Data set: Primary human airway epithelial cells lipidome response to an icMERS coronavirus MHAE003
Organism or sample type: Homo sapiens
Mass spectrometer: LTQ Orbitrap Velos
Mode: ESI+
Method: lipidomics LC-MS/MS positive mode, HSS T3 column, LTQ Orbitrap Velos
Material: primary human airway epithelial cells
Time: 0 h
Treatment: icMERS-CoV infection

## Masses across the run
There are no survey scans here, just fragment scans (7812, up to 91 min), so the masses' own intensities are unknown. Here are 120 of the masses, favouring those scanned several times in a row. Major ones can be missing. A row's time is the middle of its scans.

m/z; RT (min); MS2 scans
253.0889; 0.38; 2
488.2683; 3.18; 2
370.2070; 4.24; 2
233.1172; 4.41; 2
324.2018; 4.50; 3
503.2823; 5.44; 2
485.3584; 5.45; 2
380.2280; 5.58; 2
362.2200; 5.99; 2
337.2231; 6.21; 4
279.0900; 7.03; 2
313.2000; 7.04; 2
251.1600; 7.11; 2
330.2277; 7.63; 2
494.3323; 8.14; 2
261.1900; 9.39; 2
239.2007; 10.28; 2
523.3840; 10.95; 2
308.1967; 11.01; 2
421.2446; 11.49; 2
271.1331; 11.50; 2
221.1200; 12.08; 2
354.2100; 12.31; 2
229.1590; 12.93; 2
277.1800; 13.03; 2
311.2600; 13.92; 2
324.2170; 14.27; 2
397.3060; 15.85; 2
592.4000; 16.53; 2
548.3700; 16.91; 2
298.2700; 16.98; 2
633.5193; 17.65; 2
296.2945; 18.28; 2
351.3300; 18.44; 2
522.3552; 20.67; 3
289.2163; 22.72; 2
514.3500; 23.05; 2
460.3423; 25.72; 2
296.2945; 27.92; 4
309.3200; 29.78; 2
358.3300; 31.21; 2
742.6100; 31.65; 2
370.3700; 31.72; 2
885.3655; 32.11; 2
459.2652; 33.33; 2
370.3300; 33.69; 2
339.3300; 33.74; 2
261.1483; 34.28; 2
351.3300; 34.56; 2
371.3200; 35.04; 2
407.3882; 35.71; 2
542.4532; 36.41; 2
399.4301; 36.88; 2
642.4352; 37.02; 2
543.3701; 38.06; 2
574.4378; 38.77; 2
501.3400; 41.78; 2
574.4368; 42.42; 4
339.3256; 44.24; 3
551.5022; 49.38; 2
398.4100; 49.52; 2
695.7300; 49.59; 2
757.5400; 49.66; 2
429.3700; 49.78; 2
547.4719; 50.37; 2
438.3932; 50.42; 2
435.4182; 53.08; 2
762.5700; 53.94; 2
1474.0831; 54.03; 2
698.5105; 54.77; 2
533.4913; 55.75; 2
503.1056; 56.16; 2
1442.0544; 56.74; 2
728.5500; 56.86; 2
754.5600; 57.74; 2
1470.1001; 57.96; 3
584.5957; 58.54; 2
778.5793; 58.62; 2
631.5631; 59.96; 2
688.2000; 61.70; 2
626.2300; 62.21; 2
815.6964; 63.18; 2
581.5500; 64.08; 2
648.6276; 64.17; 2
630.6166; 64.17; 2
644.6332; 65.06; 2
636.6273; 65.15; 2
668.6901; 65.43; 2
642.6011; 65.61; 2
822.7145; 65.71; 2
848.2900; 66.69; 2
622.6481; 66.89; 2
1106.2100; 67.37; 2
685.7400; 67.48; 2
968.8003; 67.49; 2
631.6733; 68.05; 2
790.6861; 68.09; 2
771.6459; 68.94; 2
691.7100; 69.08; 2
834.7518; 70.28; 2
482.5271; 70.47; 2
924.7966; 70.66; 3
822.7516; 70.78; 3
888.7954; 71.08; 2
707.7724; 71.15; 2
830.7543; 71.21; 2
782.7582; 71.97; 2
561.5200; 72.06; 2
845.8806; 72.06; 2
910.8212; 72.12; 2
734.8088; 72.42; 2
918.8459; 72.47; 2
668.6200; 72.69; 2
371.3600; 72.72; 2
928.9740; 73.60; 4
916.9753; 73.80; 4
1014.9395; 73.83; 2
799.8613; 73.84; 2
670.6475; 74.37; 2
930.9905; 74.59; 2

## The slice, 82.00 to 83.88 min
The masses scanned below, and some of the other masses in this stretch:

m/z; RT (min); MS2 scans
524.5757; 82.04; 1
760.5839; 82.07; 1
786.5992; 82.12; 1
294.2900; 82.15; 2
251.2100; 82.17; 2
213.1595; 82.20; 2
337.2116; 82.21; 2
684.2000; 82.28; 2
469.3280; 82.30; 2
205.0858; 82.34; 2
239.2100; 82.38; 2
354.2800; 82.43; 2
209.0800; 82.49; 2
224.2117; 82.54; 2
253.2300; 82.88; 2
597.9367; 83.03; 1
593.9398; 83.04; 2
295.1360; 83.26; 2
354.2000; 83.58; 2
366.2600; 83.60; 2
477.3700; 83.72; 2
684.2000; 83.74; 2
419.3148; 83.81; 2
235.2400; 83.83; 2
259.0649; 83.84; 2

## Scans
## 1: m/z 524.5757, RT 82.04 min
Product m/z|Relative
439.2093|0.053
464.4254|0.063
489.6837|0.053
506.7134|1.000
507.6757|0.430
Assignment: Ion formula probably C35H74NO+.

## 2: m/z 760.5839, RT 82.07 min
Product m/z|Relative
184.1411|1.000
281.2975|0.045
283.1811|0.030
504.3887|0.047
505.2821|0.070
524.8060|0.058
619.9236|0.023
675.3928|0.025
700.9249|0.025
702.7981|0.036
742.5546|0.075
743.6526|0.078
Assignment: Ion formula probably C42H83NO8P+. This scan alone may not settle the call. Much of the strong signal is not assigned to this ion.

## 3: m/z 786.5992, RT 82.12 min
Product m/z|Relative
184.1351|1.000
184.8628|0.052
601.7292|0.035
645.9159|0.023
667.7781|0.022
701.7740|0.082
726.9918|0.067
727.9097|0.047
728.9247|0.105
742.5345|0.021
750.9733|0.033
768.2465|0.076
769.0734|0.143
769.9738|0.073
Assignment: Ion formula probably C44H85NO8P+. Much of the strong signal is not assigned to this ion.

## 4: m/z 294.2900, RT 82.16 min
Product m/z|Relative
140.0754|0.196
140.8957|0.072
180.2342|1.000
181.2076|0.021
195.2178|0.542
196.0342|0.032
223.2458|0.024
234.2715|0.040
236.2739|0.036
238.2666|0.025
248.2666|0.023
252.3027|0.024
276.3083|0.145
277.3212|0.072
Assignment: The ion is C18H36N3+. This scan alone may not settle the call. Much of the strong signal is not assigned to this ion.

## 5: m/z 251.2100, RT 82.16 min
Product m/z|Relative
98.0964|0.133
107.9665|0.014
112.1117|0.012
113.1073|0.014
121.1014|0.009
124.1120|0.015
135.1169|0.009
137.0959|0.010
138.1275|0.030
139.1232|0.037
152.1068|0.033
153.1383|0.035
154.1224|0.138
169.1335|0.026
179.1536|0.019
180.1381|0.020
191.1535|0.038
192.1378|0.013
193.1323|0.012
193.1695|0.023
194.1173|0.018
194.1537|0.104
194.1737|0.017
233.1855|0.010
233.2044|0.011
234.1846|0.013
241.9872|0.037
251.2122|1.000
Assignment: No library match. Candidate ion formulas, none certain: C15H27N2O+, score 0.71. The first would be C15H26N2O as [M+H]+. Assuming C15H27N2O+: assigned ions: 234.1846 C15H24NO+, 194.1537 C12H20NO+, 193.1695 C12H21N2+, 193.1323 C11H17N2O+, 192.1378 C12H18NO+, 191.1535 C12H19N2+, 180.1381 C11H18NO+, 179.1536 C11H19N2+, 169.1335 C9H17N2O+, 154.1224 C9H16NO+, 153.1383 C9H17N2+, 152.1068 C9H14NO+, 139.1232 C8H15N2+, 138.1275 C9H16N+, 137.0959 C9H13O+, 135.1169 C10H15+, 124.1120 C8H14N+, 121.1014 C9H13+, 113.1073 C6H13N2+, 112.1117 C7H14N+, 98.0964 C6H12N+.

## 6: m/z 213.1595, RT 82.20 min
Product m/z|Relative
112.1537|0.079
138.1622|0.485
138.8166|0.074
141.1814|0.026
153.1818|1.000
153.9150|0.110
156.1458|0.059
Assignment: The ion is C11H21N2O2+. This scan alone may not settle the call. Much of the strong signal is not assigned to this ion.

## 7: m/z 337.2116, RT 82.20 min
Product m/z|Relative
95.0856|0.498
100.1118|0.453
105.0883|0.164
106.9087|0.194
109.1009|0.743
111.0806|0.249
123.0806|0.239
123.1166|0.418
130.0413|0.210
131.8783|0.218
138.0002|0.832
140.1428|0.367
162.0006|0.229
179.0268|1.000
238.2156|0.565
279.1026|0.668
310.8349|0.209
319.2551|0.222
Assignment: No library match. Formula: undetermined. Fragments with one fitting formula: 140.1428 C9H18N+, 123.1166 C9H15+, 109.1009 C8H13+, 100.1118 C6H14N+, 95.0856 C7H11+.

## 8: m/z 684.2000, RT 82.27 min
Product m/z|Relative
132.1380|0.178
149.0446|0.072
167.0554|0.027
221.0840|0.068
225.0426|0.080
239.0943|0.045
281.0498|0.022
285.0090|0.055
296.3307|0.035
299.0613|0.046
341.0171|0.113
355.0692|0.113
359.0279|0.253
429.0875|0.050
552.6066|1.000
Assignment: Reads as siloxane background ion.

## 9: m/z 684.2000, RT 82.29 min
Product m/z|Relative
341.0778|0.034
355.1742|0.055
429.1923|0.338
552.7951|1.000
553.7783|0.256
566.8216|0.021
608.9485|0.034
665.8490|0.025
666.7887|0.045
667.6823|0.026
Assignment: Reads as siloxane background ion. This scan alone may not settle the call.

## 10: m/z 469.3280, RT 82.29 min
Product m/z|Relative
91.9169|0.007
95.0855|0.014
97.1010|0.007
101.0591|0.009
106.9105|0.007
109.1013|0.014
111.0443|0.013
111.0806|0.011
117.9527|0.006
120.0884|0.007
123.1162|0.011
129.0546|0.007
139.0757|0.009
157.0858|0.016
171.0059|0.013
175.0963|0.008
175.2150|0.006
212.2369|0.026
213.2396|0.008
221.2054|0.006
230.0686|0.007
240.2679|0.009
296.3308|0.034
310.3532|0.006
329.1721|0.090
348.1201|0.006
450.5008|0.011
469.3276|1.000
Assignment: Ion formula probably C28H46NaO4+.
Annotated peaks:
  95.0855 C7H11+
  97.1010 C7H13+
  101.0591 C5H9O2+
  109.1013 C8H13+
  111.0443 C6H7O2+
  111.0806 C7H11O+
  123.1162 C9H15+
  129.0546 C6H9O3+
  139.0757 C8H11O2+
  157.0858 C8H13O3+
  175.0963 C8H15O4+
  329.1721 C18H26NaO4+
  469.3276 C28H46NaO4+ (precursor)

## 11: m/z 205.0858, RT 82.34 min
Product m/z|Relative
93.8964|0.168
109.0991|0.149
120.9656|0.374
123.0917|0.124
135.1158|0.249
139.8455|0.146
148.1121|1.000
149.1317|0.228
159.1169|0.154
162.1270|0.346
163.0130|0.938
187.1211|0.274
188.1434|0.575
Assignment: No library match. Formula: undetermined. Fragments with one fitting formula: 123.0917 C7H11N2+.

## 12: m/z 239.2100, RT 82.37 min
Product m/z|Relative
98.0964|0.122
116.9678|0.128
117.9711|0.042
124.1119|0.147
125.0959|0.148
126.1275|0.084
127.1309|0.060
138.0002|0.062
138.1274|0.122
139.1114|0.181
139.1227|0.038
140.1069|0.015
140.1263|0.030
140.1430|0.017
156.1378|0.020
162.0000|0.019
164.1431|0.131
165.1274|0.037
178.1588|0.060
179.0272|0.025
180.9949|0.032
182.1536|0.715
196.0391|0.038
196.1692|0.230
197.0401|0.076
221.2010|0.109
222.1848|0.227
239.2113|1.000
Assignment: C14H27N2O+; most likely C14H26N2O as [M+H]+. No structure assigned.
Annotated peaks:
  98.0964 C6H12N+
  124.1119 C8H14N+
  125.0959 C8H13O+
  126.1275 C8H16N+
  138.1274 C9H16N+
  139.1114 C9H15O+
  139.1227 C8H15N2+
  164.1431 C11H18N+ (C3H9NO lost)
  165.1274 C11H17O+ (C3H10N2 lost)
  178.1588 C12H20N+ (C2H7NO lost)
  182.1536 C11H20NO+ (C3H7N lost)
  196.1692 C12H22NO+ (C2H5N lost)
  221.2010 C14H25N2+ (H2O lost)
  222.1848 C14H24NO+ (NH3 lost)
  239.2113 C14H27N2O+ (precursor)

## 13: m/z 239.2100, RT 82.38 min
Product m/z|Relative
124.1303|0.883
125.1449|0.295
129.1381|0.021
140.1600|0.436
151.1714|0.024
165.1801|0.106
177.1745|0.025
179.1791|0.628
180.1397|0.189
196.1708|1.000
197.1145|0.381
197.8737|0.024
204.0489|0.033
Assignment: The ion is C14H27N2O+. This scan alone may not settle the call. Much of the strong signal is not assigned to this ion.

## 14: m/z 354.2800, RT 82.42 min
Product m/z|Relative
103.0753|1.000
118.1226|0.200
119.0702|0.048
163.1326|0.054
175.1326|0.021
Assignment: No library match. Formula: undetermined. Fragments with one fitting formula: 163.1326 C8H19O3+, 118.1226 C6H16NO+.

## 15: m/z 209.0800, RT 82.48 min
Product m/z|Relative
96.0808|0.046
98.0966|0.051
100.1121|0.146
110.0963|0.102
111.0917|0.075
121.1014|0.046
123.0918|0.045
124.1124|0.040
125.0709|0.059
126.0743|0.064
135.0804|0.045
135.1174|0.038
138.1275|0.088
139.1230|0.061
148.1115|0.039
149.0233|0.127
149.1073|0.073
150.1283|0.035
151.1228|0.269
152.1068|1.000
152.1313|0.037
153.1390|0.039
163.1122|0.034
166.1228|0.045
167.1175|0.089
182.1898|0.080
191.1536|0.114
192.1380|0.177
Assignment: Ion formula probably C11H13O4+. This scan alone may not settle the call.

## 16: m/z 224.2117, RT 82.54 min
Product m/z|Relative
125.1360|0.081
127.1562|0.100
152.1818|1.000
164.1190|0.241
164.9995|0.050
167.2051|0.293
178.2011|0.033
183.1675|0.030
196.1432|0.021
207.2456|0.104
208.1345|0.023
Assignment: The ion is C13H26N3+. This scan alone may not settle the call. Much of the strong signal is not assigned to this ion.

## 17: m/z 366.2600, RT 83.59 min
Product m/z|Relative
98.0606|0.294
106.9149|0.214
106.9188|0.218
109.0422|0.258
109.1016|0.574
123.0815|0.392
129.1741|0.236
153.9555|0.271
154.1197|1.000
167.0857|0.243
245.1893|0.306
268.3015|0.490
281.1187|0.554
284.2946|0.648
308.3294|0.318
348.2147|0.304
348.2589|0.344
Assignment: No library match. Formula: undetermined. Fragments with one fitting formula: 109.1016 C8H13+, 98.0606 C5H8NO+.

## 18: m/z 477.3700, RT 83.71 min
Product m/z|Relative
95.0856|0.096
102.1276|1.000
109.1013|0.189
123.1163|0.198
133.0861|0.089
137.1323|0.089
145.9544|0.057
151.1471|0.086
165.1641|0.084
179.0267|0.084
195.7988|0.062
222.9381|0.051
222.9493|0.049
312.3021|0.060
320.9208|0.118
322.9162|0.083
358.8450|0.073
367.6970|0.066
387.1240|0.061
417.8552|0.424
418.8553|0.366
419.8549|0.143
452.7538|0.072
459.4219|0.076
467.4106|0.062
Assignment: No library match. Formula: undetermined. Fragments with one fitting formula: 165.1641 C12H21+, 137.1323 C10H17+, 123.1163 C9H15+, 109.1013 C8H13+, 102.1276 C6H16N+, 95.0856 C7H11+.

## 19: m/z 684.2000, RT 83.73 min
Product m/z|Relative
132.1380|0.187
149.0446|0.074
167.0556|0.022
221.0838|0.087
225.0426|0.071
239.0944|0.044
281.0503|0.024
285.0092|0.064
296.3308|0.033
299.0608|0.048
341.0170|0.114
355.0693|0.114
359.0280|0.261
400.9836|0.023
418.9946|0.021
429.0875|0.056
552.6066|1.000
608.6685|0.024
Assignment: Reads as siloxane background ion.

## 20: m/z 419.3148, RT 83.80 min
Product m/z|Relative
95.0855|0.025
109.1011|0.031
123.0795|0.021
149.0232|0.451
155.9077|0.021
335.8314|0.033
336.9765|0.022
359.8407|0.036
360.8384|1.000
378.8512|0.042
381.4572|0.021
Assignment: C26H43O4+; most likely C26H42O4 as [M+H]+. No structure assigned. Much of the strong signal is not assigned to this ion.

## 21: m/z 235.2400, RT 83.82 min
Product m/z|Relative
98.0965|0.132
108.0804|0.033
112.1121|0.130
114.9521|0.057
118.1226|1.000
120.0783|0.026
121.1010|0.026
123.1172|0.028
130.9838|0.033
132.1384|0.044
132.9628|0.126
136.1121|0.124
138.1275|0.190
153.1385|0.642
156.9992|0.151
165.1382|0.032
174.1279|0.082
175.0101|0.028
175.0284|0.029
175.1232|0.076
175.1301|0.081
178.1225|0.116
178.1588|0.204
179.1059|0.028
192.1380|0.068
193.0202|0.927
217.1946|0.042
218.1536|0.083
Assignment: Possibly a dimer of the ion at 118.1226. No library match. Formula: undetermined.

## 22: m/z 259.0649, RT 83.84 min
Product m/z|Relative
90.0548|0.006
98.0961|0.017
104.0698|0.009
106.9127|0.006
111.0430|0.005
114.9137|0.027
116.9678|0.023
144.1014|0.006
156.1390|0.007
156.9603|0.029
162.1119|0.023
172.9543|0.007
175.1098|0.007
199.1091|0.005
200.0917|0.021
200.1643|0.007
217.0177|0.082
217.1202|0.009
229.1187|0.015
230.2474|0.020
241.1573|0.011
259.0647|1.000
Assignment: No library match. Formula: undetermined. Mass differences fit C3H6 to 217.0177. Fragments with one fitting formula: 104.0698 C4H10NO2+.

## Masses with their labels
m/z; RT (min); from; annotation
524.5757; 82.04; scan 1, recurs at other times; tentatively C35H74NO+ (perhaps background, or a peak's tail)
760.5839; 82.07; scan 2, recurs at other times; tentatively C42H83NO8P+ (the spectrum may be mixed) (perhaps background, or a peak's tail)
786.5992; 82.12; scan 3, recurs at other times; tentatively C44H85NO8P+ (the spectrum may be mixed) (perhaps background, or a peak's tail)
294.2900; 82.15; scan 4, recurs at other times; probably C18H36N3+ (the spectrum may be mixed) (perhaps background, or a peak's tail)
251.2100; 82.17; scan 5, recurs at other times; no label (perhaps background, or a peak's tail)
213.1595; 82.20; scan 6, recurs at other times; probably C11H21N2O2+ (the spectrum may be mixed) (perhaps background, or a peak's tail)
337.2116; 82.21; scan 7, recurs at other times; no label (perhaps background, or a peak's tail)
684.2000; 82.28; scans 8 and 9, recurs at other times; probably a siloxane background ion (perhaps background, or a peak's tail)
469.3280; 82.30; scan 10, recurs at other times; tentatively C28H46NaO4+ (perhaps background, or a peak's tail)
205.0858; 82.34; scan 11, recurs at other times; no label (perhaps background, or a peak's tail)
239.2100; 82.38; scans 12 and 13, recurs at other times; probably C14H26N2O [M+H]+ (perhaps background, or a peak's tail)
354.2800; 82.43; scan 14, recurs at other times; no label (perhaps background, or a peak's tail)
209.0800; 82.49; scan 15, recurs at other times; tentatively C11H13O4+ (perhaps background, or a peak's tail)
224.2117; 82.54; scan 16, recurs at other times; probably C13H26N3+ (the spectrum may be mixed) (perhaps background, or a peak's tail)
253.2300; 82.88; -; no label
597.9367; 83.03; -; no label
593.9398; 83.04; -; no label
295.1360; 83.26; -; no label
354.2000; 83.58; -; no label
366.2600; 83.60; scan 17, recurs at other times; no label (perhaps background, or a peak's tail)
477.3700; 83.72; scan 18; no label
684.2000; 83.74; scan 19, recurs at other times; probably a siloxane background ion (perhaps background, or a peak's tail)
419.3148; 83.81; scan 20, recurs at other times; probably C26H42O4 [M+H]+ (the spectrum may be mixed) (perhaps background, or a peak's tail)
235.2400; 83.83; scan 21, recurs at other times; no label (perhaps background, or a peak's tail)
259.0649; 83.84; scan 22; no label